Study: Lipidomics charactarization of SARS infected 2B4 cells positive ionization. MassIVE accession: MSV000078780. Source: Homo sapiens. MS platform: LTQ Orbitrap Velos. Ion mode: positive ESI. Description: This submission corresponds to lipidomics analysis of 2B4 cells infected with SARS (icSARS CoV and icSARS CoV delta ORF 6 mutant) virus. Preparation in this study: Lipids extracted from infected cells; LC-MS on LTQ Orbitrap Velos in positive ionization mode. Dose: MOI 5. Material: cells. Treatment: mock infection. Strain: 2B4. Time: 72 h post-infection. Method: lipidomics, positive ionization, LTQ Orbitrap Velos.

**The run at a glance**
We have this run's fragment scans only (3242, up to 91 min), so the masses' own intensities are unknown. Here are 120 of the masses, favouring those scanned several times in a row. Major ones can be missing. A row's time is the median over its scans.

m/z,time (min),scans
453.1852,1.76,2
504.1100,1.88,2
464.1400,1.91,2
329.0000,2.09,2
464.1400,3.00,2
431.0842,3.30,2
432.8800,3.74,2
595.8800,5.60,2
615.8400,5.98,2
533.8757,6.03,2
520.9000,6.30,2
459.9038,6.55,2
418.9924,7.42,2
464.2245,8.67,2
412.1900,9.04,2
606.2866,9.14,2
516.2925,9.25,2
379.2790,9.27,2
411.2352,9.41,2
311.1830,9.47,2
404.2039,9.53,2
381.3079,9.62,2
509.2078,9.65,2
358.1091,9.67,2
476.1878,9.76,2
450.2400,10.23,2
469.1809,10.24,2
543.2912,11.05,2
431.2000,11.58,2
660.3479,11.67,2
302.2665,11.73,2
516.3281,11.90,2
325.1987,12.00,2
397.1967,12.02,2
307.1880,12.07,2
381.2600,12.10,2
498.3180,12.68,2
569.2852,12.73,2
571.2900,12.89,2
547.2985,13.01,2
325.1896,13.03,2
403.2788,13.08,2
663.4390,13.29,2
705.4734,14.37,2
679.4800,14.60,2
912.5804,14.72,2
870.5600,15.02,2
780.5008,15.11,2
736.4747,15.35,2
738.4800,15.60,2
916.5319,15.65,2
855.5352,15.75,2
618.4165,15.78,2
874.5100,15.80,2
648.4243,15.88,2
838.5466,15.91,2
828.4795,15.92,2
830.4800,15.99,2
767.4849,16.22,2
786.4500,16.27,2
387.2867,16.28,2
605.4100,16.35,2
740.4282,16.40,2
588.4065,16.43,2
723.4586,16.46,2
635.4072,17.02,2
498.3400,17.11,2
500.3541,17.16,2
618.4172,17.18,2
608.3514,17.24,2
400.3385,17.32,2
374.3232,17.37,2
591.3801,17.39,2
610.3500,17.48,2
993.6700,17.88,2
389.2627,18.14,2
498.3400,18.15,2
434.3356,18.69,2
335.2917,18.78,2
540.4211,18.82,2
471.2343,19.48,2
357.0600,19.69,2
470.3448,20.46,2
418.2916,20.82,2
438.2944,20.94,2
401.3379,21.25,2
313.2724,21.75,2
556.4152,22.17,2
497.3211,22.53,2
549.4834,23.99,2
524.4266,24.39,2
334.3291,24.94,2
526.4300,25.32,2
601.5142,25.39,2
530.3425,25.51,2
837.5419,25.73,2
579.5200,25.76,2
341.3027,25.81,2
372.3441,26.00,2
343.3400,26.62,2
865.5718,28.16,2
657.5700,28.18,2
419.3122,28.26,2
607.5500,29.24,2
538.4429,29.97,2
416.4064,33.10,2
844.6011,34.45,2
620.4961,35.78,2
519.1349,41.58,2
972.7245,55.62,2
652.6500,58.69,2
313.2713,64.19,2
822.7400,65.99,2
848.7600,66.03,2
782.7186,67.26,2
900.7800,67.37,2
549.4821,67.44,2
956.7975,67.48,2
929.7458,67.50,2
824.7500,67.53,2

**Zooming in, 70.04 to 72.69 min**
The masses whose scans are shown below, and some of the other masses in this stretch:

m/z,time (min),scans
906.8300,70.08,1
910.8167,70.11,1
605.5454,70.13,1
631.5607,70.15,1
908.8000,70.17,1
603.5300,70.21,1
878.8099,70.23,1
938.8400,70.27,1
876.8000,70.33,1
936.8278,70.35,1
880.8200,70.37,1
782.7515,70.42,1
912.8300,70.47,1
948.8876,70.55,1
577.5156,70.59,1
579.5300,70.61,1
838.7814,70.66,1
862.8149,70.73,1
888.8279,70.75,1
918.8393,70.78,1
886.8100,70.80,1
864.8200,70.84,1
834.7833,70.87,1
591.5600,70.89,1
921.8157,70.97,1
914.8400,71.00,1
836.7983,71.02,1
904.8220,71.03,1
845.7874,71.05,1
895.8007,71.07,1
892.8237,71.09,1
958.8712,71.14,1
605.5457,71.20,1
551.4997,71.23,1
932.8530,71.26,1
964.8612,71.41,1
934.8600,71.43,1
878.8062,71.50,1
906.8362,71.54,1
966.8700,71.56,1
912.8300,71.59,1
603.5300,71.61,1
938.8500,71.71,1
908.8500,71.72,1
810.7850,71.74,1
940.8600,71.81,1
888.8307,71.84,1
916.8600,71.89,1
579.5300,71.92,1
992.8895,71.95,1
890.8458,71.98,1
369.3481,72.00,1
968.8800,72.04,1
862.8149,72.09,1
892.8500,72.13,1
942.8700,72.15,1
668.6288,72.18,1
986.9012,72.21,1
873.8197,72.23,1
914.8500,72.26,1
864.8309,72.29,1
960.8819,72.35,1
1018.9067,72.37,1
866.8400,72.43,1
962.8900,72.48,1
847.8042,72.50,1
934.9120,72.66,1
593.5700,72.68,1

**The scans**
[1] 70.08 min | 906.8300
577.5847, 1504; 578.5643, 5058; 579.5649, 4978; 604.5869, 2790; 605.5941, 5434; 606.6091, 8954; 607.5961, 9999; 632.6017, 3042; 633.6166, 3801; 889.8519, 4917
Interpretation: Ion formula probably C57H110NO6+. The selected precursor is its M+2 isotope peak.

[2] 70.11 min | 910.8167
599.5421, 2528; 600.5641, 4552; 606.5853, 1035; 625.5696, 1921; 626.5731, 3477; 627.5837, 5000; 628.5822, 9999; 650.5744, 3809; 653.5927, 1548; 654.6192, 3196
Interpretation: Ion formula probably C59H108NO5+. A better scan would help confirm this.
Peaks: 625.5696: C39H77O5+ | 627.5837: C39H79O5+ | 628.5822: C38H78NO5+

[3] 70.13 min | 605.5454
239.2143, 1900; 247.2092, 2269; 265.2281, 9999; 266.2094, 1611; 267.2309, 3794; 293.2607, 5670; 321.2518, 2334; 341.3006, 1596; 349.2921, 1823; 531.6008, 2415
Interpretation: Ion formula probably C39H73O4+. A better scan would help confirm this.

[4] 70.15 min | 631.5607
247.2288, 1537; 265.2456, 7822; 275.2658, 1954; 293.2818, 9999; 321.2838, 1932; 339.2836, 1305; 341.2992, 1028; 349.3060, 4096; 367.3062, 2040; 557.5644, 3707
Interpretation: Ion formula probably C41H75O4+.
Peaks: 293.2818: C20H37O+ | 349.3060: C23H41O2+ | 557.5644: C39H73O+

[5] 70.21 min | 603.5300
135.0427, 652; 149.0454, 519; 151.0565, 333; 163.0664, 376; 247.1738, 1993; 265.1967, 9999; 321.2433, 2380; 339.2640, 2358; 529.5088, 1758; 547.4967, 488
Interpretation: Ion formula probably C39H71O4+. A better scan would help confirm this.

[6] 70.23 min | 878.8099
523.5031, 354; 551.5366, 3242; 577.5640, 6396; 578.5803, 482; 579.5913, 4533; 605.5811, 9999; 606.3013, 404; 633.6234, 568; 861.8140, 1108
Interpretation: Ion formula probably C55H108NO6+. Likely class: Glycerolipids. A better scan would help confirm this.
Peaks: 551.5366: C36H71O3+ | 578.5803: C38H76NO2+ | 605.5811: C40H77O3+

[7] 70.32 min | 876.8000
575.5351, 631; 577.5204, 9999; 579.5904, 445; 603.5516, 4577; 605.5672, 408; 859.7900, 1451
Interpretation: Ion formula probably C55H106NO6+. A better scan would help confirm this.

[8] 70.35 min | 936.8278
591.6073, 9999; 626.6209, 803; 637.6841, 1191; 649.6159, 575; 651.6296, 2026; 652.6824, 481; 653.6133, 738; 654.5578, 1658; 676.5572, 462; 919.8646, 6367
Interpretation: Ion formula probably C61H110NO5+. A better scan would help confirm this.

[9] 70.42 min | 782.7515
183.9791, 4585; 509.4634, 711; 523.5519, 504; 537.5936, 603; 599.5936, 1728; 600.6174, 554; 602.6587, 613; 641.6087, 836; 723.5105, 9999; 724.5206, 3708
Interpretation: Ion formula probably C49H100NO5+. Some main peaks are unassigned, so the spectrum may be mixed.

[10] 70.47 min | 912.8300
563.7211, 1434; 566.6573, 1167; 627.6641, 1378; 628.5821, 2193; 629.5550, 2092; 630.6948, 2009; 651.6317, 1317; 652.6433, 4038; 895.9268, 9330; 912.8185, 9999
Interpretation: Ion formula probably C59H110NO5+. A better scan would help confirm this.

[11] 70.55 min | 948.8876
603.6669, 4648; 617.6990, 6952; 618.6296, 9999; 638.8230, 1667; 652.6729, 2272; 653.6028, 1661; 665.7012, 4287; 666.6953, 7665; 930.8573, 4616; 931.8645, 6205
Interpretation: The ion is C60H118NO6+.
Peaks: 653.6028: C41H81O5+ | 666.6953: C48H90+• | 930.8573: C60H114O6+• | 931.8645: C60H115O6+

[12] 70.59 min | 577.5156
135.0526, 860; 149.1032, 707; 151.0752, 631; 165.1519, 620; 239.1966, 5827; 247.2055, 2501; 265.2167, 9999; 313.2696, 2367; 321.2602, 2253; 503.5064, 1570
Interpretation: Ion formula probably C37H69O4+. A better scan would help confirm this.

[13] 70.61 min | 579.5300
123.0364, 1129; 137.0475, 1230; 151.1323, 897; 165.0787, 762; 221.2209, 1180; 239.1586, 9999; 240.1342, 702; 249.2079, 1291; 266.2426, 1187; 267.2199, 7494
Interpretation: The ion is C37H71O4+. A better scan would help confirm this.

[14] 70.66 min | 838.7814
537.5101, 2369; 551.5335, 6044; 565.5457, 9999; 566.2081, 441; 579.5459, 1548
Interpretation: Ion formula probably C52H104NO6+.

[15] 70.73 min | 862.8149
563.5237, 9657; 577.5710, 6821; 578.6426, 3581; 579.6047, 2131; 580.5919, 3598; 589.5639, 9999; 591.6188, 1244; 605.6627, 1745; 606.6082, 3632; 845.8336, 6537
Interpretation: The ion is C55H108NO5+. A better scan would help confirm this.

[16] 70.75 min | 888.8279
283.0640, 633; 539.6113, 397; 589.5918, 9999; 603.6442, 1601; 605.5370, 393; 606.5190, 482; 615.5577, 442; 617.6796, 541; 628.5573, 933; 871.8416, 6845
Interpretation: Ion formula probably C57H110NO5+. A better scan would help confirm this.

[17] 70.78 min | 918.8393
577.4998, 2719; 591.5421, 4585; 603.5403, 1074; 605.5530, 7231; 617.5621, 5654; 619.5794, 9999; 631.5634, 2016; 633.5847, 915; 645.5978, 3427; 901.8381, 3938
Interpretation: Ion formula probably C58H112NO6+.

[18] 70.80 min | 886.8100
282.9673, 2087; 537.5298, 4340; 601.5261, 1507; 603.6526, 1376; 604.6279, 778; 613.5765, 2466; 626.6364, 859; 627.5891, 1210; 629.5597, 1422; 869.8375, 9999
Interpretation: Ion formula probably C57H108NO5+. A better scan would help confirm this. Some main peaks are unassigned, so the spectrum may be mixed.

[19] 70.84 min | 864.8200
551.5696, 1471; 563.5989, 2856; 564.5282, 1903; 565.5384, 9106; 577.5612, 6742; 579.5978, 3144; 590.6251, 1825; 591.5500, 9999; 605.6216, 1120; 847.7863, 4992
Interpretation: Ion formula probably C55H108NO5+. The selected precursor is its M+2 isotope peak.

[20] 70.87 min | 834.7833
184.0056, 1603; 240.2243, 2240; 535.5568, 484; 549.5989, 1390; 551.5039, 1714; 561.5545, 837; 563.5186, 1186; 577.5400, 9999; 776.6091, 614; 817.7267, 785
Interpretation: Ion formula probably C53H104NO5+.
Ranked candidates for C53H103NO5 [M+H]+: CCCCCCCCCCC=CC(O)C(CO)NC(=O)CCCCCCCCCCCCCCCOC(=O)CCCCCCCCCCCCCCCCCCCCC (0.04) | CCCCCCCCCCC=CC(O)C(CO)NC(=O)CCCCCCCCCCCCCCCCCCCCCCOC(=O)CCCCCCCCCCCCCC (0.04) | CCCCCCCCCCC=CC(O)C(CO)NC(=O)CCCCCCCCCCCCCCCCCCOC(=O)CCCCCCCCCCCCCCCCCC (0.04) | CCCCCCCCCCC=CC(O)C(CO)NC(=O)CCCCCCCCCCCCCCCCOC(=O)CCCCCCCCCCCCCCCCCCCC (0.03) | CCCCCCCCCCC=CC(O)C(CO)NC(=O)CCCCCCCCCCCCCCCCCOC(=O)CCCCCCCCCCCCCCCCCCC (0.03) | something else (0.82)
Peaks: 561.5545: C38H73O2+

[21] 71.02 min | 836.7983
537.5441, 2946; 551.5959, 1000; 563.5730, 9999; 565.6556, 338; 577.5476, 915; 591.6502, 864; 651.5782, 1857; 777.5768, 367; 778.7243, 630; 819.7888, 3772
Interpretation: Ion formula probably C53H106NO5+. A better scan would help confirm this.
Peaks: 563.5730: C38H75O2+ | 778.7243: C49H96NO5+

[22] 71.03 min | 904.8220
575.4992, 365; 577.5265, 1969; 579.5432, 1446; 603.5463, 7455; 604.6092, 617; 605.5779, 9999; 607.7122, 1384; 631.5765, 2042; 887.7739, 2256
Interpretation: The ion is C57H110NO6+. A better scan would help confirm this.

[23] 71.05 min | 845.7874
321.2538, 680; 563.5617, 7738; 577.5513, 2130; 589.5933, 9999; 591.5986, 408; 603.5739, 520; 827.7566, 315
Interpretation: Ion formula probably C55H105O5+. A better scan would help confirm this.

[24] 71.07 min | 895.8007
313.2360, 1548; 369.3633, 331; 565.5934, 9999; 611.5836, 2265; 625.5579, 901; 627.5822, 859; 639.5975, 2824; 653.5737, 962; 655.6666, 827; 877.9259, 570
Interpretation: Ion formula probably C59H107O5+. A better scan would help confirm this.

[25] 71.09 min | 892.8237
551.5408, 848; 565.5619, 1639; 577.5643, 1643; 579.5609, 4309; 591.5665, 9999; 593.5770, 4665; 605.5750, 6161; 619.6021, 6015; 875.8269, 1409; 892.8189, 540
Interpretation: The ion is C56H110NO6+. A better scan would help confirm this.

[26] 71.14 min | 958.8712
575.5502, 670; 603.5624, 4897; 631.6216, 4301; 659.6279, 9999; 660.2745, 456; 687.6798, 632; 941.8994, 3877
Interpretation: Ion formula probably C61H116NO6+.
Peaks: 659.6279: C44H83O3+

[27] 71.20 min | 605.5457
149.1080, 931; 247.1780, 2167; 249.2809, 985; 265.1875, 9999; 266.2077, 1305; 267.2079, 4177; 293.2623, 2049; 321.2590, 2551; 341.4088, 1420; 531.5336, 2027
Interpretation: Ion formula probably C39H73O4+. A better scan would help confirm this.

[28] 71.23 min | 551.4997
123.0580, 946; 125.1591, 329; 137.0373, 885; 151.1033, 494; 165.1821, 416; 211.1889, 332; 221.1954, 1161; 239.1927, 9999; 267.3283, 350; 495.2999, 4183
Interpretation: Ion formula probably C35H67O4+. A better scan would help confirm this.

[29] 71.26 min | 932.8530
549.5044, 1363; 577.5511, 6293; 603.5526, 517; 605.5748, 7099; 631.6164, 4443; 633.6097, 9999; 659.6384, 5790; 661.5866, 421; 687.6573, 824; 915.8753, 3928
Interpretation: The ion is C59H114NO6+. A better scan would help confirm this.

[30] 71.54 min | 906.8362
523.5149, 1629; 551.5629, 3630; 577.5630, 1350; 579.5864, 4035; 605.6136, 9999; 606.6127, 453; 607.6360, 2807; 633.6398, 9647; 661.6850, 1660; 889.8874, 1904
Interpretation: Ion formula probably C57H112NO6+. A better scan would help confirm this.

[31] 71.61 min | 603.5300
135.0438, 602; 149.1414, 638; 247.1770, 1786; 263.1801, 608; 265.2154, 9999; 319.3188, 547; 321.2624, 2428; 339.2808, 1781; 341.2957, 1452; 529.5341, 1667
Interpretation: Ion formula probably C39H71O4+.
Peaks: 135.0438: C8H7O2+ | 265.2154: C17H29O2+

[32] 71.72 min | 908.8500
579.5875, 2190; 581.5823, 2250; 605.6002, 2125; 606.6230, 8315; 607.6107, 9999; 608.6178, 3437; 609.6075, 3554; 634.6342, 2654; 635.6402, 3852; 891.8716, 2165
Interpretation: Ion formula probably C57H112NO6+. The selected precursor is its M+2 isotope peak.

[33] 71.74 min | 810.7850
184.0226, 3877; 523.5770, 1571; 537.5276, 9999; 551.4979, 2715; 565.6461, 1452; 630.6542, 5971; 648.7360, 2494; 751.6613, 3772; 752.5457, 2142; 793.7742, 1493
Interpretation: Ion formula probably C51H104NO5+.

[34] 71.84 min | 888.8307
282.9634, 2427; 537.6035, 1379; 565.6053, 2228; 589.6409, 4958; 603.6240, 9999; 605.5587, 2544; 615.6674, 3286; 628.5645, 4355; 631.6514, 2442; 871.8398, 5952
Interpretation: Ion formula probably C57H110NO5+.

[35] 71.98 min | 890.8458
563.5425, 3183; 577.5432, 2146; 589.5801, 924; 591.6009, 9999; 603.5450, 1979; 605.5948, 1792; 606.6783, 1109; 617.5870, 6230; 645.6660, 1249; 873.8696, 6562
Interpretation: Ion formula probably C57H112NO5+.

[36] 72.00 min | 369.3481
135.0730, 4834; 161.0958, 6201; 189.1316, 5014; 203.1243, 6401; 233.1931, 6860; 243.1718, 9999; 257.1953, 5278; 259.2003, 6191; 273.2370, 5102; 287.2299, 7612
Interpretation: The ion is C27H45+. A better scan would help confirm this. Some main peaks are unassigned, so the spectrum may be mixed.

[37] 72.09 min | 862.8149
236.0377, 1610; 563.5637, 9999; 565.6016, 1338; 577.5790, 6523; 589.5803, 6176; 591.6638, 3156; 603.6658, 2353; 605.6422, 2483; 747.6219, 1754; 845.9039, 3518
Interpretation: Ion formula probably C55H108NO5+. A better scan would help confirm this.

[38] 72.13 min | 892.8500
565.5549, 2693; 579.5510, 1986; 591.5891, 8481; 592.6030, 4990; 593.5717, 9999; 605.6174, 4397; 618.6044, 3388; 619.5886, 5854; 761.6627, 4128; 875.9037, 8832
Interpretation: Ion formula probably C57H112NO5+. The selected precursor is its M+2 isotope peak.

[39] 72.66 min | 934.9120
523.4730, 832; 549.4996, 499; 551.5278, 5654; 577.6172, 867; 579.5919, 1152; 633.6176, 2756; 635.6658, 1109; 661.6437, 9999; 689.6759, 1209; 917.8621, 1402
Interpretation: C60H120NO5+; most likely C60H116O5 as [M+NH4]+. No structure assigned. Likely class: Glycerolipids.
Peaks: 635.6658: C43H87O2+ | 661.6437: C44H85O3+ | 689.6759: C46H89O3+

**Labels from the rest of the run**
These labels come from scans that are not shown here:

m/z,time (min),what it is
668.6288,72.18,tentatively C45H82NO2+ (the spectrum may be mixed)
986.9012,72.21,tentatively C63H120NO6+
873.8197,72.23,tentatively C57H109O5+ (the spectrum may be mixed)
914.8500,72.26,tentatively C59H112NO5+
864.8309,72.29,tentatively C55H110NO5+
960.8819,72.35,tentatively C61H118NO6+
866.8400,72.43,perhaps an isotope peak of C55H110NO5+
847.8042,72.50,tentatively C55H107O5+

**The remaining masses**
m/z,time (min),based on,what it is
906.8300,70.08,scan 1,perhaps an isotope peak of C57H110NO6+
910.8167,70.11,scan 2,tentatively C59H108NO5+
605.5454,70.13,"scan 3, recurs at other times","tentatively C39H73O4+ (perhaps background, or a peak's tail)"
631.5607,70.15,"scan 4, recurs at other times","tentatively C41H75O4+ (perhaps background, or a peak's tail)"
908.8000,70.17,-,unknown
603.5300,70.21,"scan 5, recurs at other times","tentatively C39H71O4+ (perhaps background, or a peak's tail)"
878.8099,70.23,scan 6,tentatively C55H108NO6+
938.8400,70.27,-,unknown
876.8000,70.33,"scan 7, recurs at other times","tentatively C55H106NO6+ (perhaps background, or a peak's tail)"
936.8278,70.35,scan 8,tentatively C61H110NO5+
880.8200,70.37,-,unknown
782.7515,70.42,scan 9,tentatively C49H100NO5+ (the spectrum may be mixed)
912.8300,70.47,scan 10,tentatively C59H110NO5+
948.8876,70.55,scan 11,C60H118NO6+
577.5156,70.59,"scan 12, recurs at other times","tentatively C37H69O4+ (perhaps background, or a peak's tail)"
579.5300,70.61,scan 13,probably C37H71O4+
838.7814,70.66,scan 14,tentatively C52H104NO6+
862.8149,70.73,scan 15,probably C55H108NO5+
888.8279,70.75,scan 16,tentatively C57H110NO5+
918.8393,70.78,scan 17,tentatively C58H112NO6+
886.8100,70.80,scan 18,tentatively C57H108NO5+ (the spectrum may be mixed)
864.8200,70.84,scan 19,perhaps an isotope peak of C55H108NO5+
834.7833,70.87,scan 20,tentatively C53H104NO5+
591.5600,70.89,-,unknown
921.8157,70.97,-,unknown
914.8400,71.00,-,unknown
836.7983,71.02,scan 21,tentatively C53H106NO5+
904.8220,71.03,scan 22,probably C57H110NO6+
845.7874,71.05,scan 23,tentatively C55H105O5+
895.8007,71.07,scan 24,tentatively C59H107O5+
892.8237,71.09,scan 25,probably C56H110NO6+
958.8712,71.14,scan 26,tentatively C61H116NO6+
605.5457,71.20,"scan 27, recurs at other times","tentatively C39H73O4+ (perhaps background, or a peak's tail)"
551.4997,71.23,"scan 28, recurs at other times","tentatively C35H67O4+ (perhaps background, or a peak's tail)"
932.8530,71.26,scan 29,probably C59H114NO6+
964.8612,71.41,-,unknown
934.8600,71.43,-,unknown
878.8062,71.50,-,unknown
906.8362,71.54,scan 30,tentatively C57H112NO6+
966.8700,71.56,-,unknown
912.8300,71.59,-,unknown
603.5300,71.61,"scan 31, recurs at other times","tentatively C39H71O4+ (perhaps background, or a peak's tail)"
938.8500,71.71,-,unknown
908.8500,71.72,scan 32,perhaps an isotope peak of C57H112NO6+
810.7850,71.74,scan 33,tentatively C51H104NO5+
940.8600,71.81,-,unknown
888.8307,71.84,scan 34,tentatively C57H110NO5+
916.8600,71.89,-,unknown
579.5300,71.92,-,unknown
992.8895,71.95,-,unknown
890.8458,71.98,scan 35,tentatively C57H112NO5+
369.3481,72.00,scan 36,probably C27H45+ (the spectrum may be mixed)
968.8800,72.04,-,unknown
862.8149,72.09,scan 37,tentatively C55H108NO5+
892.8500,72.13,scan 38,perhaps an isotope peak of C57H112NO5+
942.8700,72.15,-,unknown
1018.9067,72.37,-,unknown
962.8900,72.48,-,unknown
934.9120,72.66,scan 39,probably C60H116O5 [M+NH4]+
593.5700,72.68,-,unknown